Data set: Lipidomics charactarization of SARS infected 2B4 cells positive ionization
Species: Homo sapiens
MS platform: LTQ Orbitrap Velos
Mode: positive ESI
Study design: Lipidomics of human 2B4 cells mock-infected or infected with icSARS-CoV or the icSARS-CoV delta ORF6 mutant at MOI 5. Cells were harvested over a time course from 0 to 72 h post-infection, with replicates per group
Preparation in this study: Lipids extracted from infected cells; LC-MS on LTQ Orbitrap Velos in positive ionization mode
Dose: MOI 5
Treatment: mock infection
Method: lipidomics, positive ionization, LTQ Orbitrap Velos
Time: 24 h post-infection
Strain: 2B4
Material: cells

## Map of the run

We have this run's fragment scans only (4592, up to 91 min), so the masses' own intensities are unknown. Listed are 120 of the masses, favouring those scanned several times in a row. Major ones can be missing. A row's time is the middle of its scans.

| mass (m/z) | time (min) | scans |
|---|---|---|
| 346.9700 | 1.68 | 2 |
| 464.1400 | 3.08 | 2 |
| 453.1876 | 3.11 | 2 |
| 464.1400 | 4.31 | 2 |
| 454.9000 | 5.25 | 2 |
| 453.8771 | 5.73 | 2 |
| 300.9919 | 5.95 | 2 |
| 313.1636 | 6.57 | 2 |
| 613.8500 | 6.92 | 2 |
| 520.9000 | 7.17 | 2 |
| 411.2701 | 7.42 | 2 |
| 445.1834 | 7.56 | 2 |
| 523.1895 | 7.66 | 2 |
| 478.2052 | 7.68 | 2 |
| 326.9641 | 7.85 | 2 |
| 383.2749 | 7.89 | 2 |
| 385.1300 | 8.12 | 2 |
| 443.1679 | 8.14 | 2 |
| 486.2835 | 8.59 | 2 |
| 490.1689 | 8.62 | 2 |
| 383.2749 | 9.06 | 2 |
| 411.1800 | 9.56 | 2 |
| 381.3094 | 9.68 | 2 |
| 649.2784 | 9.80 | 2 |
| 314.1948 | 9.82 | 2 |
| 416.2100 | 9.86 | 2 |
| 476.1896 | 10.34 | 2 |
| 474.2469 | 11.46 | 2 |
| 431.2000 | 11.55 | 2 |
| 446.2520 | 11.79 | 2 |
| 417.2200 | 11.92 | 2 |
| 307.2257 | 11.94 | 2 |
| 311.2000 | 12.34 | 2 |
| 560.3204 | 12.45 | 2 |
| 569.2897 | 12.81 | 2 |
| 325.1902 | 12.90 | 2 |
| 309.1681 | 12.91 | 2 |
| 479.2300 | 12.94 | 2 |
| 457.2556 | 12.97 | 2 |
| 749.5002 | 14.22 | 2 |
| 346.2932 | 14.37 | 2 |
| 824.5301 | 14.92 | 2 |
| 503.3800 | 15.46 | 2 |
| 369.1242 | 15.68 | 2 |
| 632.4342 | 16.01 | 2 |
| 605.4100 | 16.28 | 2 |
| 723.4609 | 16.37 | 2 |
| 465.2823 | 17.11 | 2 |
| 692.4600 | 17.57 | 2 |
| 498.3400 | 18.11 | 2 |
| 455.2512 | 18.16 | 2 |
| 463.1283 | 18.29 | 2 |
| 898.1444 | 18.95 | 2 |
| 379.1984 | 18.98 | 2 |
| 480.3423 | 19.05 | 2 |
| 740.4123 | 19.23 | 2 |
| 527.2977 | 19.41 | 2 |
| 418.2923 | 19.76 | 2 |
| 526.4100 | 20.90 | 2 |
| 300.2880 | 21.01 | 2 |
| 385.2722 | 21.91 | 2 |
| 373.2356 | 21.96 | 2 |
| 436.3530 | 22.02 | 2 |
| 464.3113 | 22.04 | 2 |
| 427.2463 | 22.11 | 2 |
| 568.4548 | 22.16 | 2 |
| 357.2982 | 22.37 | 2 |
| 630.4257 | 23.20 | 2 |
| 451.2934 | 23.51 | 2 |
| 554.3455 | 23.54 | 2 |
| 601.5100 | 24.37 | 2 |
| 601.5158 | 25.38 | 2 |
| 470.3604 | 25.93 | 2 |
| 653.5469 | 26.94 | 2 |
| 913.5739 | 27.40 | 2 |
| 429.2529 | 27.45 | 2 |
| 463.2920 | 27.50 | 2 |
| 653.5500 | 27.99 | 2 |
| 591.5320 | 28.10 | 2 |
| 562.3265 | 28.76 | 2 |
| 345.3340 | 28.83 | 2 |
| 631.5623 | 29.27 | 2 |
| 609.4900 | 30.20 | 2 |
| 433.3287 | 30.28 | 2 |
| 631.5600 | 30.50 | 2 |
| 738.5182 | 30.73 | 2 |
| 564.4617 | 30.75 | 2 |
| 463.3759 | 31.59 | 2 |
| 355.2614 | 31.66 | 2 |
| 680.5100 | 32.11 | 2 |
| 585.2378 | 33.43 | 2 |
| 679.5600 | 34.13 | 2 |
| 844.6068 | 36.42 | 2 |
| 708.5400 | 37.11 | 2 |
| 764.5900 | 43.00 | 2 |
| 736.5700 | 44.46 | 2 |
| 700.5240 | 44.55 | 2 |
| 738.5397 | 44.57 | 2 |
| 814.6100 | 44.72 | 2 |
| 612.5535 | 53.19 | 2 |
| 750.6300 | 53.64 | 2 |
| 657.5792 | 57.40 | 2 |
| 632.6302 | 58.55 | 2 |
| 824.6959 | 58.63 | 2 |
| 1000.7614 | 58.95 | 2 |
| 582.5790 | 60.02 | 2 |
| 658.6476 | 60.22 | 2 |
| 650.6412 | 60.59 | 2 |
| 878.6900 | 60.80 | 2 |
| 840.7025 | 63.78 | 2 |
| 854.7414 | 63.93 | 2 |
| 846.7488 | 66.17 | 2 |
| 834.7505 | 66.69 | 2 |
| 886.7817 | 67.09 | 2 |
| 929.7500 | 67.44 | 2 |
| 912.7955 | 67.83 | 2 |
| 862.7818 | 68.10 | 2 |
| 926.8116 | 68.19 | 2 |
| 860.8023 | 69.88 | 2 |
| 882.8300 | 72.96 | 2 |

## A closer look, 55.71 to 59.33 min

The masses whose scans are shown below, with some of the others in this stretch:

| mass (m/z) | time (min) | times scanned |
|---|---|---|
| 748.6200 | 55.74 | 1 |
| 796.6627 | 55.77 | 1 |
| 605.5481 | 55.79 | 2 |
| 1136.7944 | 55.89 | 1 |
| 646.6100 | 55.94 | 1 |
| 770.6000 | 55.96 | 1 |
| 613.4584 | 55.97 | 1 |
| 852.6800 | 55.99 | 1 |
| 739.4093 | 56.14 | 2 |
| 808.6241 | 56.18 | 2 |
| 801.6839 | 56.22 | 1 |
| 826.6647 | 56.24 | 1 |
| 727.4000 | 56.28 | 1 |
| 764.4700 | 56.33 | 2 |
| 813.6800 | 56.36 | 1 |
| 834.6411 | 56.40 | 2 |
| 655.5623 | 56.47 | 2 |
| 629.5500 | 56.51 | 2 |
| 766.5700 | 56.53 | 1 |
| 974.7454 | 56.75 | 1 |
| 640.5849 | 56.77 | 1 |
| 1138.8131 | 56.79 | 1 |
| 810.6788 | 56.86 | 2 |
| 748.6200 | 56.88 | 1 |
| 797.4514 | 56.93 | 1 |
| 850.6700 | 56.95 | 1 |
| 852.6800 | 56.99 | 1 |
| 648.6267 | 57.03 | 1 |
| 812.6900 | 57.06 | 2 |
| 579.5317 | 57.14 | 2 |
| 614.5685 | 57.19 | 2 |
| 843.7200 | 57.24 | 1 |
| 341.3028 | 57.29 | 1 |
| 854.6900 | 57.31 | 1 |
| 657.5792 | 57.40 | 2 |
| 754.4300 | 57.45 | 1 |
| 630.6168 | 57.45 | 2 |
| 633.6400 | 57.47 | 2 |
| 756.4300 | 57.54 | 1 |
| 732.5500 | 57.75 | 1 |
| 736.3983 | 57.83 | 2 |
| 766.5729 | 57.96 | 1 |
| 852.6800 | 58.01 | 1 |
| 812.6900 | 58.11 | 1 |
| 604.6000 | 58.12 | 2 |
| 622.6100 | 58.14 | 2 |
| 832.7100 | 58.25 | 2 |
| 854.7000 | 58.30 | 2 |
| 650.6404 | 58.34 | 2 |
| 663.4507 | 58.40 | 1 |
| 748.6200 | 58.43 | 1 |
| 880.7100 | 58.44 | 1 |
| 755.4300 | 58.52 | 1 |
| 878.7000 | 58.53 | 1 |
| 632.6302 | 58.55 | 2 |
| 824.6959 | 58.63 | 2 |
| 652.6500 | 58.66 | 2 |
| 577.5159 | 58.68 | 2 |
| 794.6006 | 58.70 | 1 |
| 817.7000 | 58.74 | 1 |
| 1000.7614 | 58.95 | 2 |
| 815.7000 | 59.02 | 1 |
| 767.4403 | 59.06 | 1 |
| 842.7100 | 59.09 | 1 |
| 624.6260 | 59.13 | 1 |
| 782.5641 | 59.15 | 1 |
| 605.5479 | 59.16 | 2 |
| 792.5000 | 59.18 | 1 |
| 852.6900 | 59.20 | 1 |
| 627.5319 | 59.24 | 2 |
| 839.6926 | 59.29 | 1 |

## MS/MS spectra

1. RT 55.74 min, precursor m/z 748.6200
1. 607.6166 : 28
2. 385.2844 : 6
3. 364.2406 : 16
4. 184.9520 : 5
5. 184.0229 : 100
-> Tentative composition C42H87NO7P+. This scan alone may not settle the call.

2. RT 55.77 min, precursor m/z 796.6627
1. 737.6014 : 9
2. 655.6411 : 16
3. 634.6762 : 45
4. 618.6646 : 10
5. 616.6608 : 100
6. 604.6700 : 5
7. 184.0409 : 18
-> The ion is C47H90NO8+. This scan alone may not settle the call.

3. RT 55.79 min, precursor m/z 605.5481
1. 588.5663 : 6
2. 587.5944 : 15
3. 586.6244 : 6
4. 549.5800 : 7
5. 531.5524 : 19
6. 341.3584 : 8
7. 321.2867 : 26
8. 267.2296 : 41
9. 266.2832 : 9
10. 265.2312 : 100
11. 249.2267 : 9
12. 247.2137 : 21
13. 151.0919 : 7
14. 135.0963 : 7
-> The ion is C39H73O4+. This scan alone may not settle the call.

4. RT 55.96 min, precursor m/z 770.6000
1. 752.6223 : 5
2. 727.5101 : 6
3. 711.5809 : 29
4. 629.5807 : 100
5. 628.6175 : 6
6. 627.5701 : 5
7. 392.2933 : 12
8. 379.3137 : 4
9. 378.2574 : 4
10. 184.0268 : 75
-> Tentative composition C42H86NNaO7P+. This ion alone may not settle the call.

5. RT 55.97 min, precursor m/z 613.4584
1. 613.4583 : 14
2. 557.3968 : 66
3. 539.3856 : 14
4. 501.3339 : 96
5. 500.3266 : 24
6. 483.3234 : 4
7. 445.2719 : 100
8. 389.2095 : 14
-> Formula candidates: C42H61O3+ 0.77. Top candidate: [M+H]+ of C42H60O3. If C42H61O3+: fragments: 557.3968 C38H53O3+, 539.3856 C38H51O2+, 501.3339 C34H45O3+, 483.3234 C34H43O2+, 445.2719 C30H37O3+, 389.2095 C26H29O3+. Mass differences fit C4H8 to 557.3968.

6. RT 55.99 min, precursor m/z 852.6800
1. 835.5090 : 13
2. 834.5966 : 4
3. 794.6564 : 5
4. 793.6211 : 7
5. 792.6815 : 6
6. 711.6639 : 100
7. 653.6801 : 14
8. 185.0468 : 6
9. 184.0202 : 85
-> Tentative composition C50H95NO7P+.
Peak assignments:
653.6801 C43H89O3+
711.6639 C48H87O3+

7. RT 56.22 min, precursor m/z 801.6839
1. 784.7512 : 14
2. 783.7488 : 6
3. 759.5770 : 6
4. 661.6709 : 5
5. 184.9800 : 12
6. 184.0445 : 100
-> Tentative composition C46H94N2O6P+. This scan alone may not settle the call.

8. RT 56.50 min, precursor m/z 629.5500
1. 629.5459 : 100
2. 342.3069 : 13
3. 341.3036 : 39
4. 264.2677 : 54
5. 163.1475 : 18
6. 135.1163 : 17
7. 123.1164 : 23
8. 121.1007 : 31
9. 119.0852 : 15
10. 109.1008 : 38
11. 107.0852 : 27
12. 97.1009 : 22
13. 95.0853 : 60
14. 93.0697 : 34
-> Small ions: 163.1475 C12H19+, 135.1163 C10H15+, 123.1164 C9H15+, 121.1007 C9H13+, 119.0852 C9H11+, 109.1008 C8H13+, 107.0852 C8H11+, 97.1009 C7H13+, 95.0853 C7H11+, 93.0697 C7H9+.

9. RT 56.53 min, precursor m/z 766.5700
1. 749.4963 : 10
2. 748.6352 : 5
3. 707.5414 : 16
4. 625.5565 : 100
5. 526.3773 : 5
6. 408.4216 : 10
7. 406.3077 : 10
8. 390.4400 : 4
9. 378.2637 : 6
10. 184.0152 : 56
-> Tentative composition C44H81NO7P+.

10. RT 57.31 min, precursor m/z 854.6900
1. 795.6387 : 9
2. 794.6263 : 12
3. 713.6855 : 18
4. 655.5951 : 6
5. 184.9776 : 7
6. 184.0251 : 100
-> Tentative composition C50H95NO7P+. The selected precursor is its M+2 isotope peak.

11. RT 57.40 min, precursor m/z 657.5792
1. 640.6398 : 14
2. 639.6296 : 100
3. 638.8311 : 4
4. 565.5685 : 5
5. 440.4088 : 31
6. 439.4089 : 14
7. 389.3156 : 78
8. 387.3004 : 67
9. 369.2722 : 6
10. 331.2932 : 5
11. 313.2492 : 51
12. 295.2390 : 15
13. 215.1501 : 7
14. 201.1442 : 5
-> The ion is C43H77O4+. This scan alone may not settle the call. Much of the strong signal is not assigned to this ion.

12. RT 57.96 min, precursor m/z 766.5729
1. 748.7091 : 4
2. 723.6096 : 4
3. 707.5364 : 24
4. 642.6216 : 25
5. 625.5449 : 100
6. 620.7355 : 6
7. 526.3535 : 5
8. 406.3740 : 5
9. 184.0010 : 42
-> Tentative composition C44H81NO7P+.
Peak assignments:
707.5364 C42H76O6P+

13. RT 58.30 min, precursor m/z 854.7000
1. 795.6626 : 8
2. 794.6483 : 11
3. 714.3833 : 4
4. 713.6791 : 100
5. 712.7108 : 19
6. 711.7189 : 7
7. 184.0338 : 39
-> Tentative composition C50H97NO7P+. This scan alone may not settle the call.
Peak assignments:
711.7189 C46H95O4+
713.6791 C48H89O3+
794.6483 C48H91O6P+•
795.6626 C48H92O6P+

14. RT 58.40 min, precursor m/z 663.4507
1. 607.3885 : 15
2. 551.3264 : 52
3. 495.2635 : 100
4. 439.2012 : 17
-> Likely Tris(2,4-di-tert-butylphenyl)phosphate, CC(C)(C)c1ccc(OP(=O)(Oc2ccc(C(C)(C)C)cc2C(C)(C)C)Oc2ccc(C(C)(C)C)cc2C(C)(C)C)c(C(C)(C)C)c1 or a close isomer (C42H63O4P, [M+H]+). Likely class: Organic phosphoric acids and derivatives.
Candidates for C42H63O4P [M+H]+, with the chance of each:
40% Tris(2,4-di-tert-butylphenyl)phosphate, CC(C)(C)c1ccc(OP(=O)(Oc2ccc(C(C)(C)C)cc2C(C)(C)C)Oc2ccc(C(C)(C)C)cc2C(C)(C)C)c(C(C)(C)C)c1
4% tris(3,5-ditert-butylphenyl) phosphate, CC(C)(C)c1cc(OP(=O)(Oc2cc(C(C)(C)C)cc(C(C)(C)C)c2)Oc2cc(C(C)(C)C)cc(C(C)(C)C)c2)cc(C(C)(C)C)c1
56% not listed
Peak assignments:
439.2012 C26H32O4P+
495.2635 C30H40O4P+
551.3264 C34H48O4P+
607.3885 C38H56O4P+

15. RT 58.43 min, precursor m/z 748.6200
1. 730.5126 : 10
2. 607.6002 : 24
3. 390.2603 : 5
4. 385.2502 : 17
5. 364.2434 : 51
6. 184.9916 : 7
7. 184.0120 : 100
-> Formula candidates: C42H87NO7P+ 0.24. Mass differences fit C2H8NO4P to 607.6002.

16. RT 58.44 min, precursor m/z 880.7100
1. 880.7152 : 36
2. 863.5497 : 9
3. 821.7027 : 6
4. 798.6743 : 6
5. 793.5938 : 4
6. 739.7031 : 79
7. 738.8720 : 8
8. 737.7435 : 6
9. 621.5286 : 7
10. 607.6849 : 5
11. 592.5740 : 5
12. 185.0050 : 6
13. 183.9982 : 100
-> Tentative composition C52H99NO7P+. This scan alone may not settle the call.

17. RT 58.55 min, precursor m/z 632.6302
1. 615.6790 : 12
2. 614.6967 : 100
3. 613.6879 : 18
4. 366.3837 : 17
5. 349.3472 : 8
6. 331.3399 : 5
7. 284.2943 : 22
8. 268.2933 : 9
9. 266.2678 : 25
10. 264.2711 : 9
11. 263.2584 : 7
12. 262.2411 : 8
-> Tentative composition C42H82NO2+. This scan alone may not settle the call.

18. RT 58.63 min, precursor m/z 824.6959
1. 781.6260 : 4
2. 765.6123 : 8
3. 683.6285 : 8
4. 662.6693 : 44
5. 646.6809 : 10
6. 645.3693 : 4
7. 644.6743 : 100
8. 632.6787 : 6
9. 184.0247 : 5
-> Tentative composition C49H94NO8+. This scan alone may not settle the call.

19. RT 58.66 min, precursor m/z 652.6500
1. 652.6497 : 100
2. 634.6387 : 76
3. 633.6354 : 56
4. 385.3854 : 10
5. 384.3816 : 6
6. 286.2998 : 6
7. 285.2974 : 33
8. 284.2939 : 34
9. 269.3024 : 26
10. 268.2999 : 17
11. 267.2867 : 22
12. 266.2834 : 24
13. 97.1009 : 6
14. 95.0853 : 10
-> Mass differences fit H2O to 634.6387. Small ions: 97.1009 C7H13+, 95.0853 C7H11+.

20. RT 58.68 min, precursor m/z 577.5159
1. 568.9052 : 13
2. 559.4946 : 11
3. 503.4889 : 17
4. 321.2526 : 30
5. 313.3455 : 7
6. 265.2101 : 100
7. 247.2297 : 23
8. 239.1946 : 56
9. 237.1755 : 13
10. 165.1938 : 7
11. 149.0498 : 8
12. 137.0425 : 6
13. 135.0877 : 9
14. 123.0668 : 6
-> Tentative composition C37H69O4+. This scan alone may not settle the call. Much of the strong signal is not assigned to this ion.

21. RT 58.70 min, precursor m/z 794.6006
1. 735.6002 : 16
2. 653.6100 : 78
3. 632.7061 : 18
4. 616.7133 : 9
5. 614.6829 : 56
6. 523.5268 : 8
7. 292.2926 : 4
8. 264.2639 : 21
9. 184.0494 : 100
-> The ion is C46H85NO7P+. Likely class: Glycerophospholipids. This scan alone may not settle the call.
Peak assignments:
735.6002 C45H84O5P+

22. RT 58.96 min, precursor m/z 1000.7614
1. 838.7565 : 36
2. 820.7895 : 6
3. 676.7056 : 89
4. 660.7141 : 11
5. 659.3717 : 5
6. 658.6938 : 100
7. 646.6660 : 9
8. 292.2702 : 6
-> The ion is C56H106NO13+. This scan alone may not settle the call.

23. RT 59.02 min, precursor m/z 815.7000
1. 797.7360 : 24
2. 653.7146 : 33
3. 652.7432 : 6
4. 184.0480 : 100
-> Tentatively the lipid SM 42:1;O2 (C47H95N2O6P, [M+H]+). This scan alone may not settle the call.

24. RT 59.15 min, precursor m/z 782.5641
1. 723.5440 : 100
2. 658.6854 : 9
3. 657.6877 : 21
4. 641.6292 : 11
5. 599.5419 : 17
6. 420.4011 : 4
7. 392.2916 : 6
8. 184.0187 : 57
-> Tentative composition C44H81NO8P+. Much of the strong signal is not assigned to this ion.

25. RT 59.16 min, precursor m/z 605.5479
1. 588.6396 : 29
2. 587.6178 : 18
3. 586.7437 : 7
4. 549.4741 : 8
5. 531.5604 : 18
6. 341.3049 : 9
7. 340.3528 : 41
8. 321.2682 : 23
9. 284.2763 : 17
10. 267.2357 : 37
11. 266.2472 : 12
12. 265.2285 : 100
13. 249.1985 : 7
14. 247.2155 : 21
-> The ion is C39H73O4+. This scan alone may not settle the call.

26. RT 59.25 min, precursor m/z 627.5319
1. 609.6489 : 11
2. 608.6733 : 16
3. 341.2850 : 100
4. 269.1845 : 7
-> Tentative composition C41H71O4+. This scan alone may not settle the call.

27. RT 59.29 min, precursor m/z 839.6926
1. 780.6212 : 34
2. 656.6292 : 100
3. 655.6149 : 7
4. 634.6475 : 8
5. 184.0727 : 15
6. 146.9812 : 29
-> Likely formula C47H97N2O6P ([M+Na]+, ion C47H97N2NaO6P+).
Peak assignments:
146.9812 C2H5NaO4P+
634.6475 C42H84NO2+
780.6212 C44H88NNaO6P+

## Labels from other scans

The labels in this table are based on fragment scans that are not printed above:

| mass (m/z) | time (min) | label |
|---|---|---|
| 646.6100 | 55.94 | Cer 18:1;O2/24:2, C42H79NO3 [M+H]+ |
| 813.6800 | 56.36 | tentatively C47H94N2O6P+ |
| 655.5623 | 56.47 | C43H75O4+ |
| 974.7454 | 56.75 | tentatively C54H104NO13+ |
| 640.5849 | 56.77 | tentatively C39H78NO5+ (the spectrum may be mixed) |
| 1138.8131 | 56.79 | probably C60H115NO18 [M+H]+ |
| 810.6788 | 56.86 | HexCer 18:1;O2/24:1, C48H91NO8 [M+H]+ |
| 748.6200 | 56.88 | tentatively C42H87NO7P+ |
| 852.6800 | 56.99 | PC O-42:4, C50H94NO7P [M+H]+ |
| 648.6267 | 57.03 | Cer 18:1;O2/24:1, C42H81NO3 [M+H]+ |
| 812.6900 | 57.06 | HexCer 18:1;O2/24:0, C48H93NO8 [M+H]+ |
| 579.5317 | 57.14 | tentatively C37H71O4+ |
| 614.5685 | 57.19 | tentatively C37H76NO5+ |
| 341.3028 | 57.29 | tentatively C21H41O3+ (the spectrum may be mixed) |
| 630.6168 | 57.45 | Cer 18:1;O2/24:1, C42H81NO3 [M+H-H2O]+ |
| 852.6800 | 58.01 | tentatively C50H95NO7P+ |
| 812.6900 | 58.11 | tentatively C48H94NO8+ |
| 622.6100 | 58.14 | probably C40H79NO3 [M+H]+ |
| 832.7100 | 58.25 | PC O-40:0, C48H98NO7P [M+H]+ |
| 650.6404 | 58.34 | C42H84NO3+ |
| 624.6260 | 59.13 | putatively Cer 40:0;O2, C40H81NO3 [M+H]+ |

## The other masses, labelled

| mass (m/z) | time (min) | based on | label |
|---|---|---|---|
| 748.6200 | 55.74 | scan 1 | tentatively C42H87NO7P+ |
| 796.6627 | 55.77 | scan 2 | probably C47H90NO8+ |
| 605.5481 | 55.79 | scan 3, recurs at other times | probably C39H73O4+ (perhaps background, or a peak's tail) |
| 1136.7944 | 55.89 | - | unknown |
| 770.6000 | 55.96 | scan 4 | tentatively C42H86NNaO7P+ |
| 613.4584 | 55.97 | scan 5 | unknown |
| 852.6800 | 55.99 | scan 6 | tentatively C50H95NO7P+ |
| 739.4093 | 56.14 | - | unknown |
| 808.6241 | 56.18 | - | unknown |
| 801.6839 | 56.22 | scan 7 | tentatively C46H94N2O6P+ |
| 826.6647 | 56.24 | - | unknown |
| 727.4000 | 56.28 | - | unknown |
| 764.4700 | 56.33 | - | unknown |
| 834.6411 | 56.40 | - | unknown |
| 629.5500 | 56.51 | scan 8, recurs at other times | unknown (perhaps background, or a peak's tail) |
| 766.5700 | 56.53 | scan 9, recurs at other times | tentatively C44H81NO7P+ (perhaps background, or a peak's tail) |
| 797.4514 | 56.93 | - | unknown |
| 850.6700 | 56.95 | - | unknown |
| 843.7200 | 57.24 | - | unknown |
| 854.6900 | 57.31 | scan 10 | perhaps an isotope peak of C50H95NO7P+ |
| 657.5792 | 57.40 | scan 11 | probably C43H77O4+ (the spectrum may be mixed) |
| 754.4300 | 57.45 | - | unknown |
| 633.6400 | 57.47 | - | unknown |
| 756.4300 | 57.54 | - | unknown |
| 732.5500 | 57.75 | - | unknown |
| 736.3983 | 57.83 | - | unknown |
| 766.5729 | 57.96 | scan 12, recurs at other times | tentatively C44H81NO7P+ (perhaps background, or a peak's tail) |
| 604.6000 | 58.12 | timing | probably [M+H-H2O]+ of the molecule that gives 622.6100 (C40H79NO3) |
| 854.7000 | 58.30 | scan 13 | tentatively C50H97NO7P+ |
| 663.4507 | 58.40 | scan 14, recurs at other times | likely Tris(2,4-di-tert-butylphenyl)phosphate or an isomer, C42H63O4P [M+H]+, usually a lab contaminant (perhaps background, or a peak's tail) |
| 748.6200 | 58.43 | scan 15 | unknown |
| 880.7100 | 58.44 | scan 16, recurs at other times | tentatively C52H99NO7P+ (perhaps background, or a peak's tail) |
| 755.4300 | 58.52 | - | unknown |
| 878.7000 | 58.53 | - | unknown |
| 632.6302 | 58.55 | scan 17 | tentatively C42H82NO2+ |
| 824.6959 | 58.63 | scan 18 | tentatively C49H94NO8+ |
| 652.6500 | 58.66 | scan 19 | unknown |
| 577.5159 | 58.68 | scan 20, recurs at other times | tentatively C37H69O4+ (the spectrum may be mixed) (perhaps background, or a peak's tail) |
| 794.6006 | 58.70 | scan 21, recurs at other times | probably C46H85NO7P+ (perhaps background, or a peak's tail) |
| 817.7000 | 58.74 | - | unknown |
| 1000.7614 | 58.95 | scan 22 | probably C56H106NO13+ |
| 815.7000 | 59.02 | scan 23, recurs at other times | tentatively SM 42:1;O2, C47H95N2O6P [M+H]+ (perhaps background, or a peak's tail) |
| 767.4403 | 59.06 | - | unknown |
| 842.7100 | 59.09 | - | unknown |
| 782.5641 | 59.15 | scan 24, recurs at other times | tentatively C44H81NO8P+ (the spectrum may be mixed) (perhaps background, or a peak's tail) |
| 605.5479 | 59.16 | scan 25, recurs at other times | probably C39H73O4+ (perhaps background, or a peak's tail) |
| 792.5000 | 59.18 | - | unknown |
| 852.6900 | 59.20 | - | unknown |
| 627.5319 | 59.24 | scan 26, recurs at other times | tentatively C41H71O4+ (perhaps background, or a peak's tail) |
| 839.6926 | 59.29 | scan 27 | probably C47H97N2O6P [M+Na]+ |

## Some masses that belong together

- At 58.14 min, 2 masses probably come from one molecule, C40H79NO3: 622.6100 [M+H]+ and 604.6000 [M+H-H2O]+.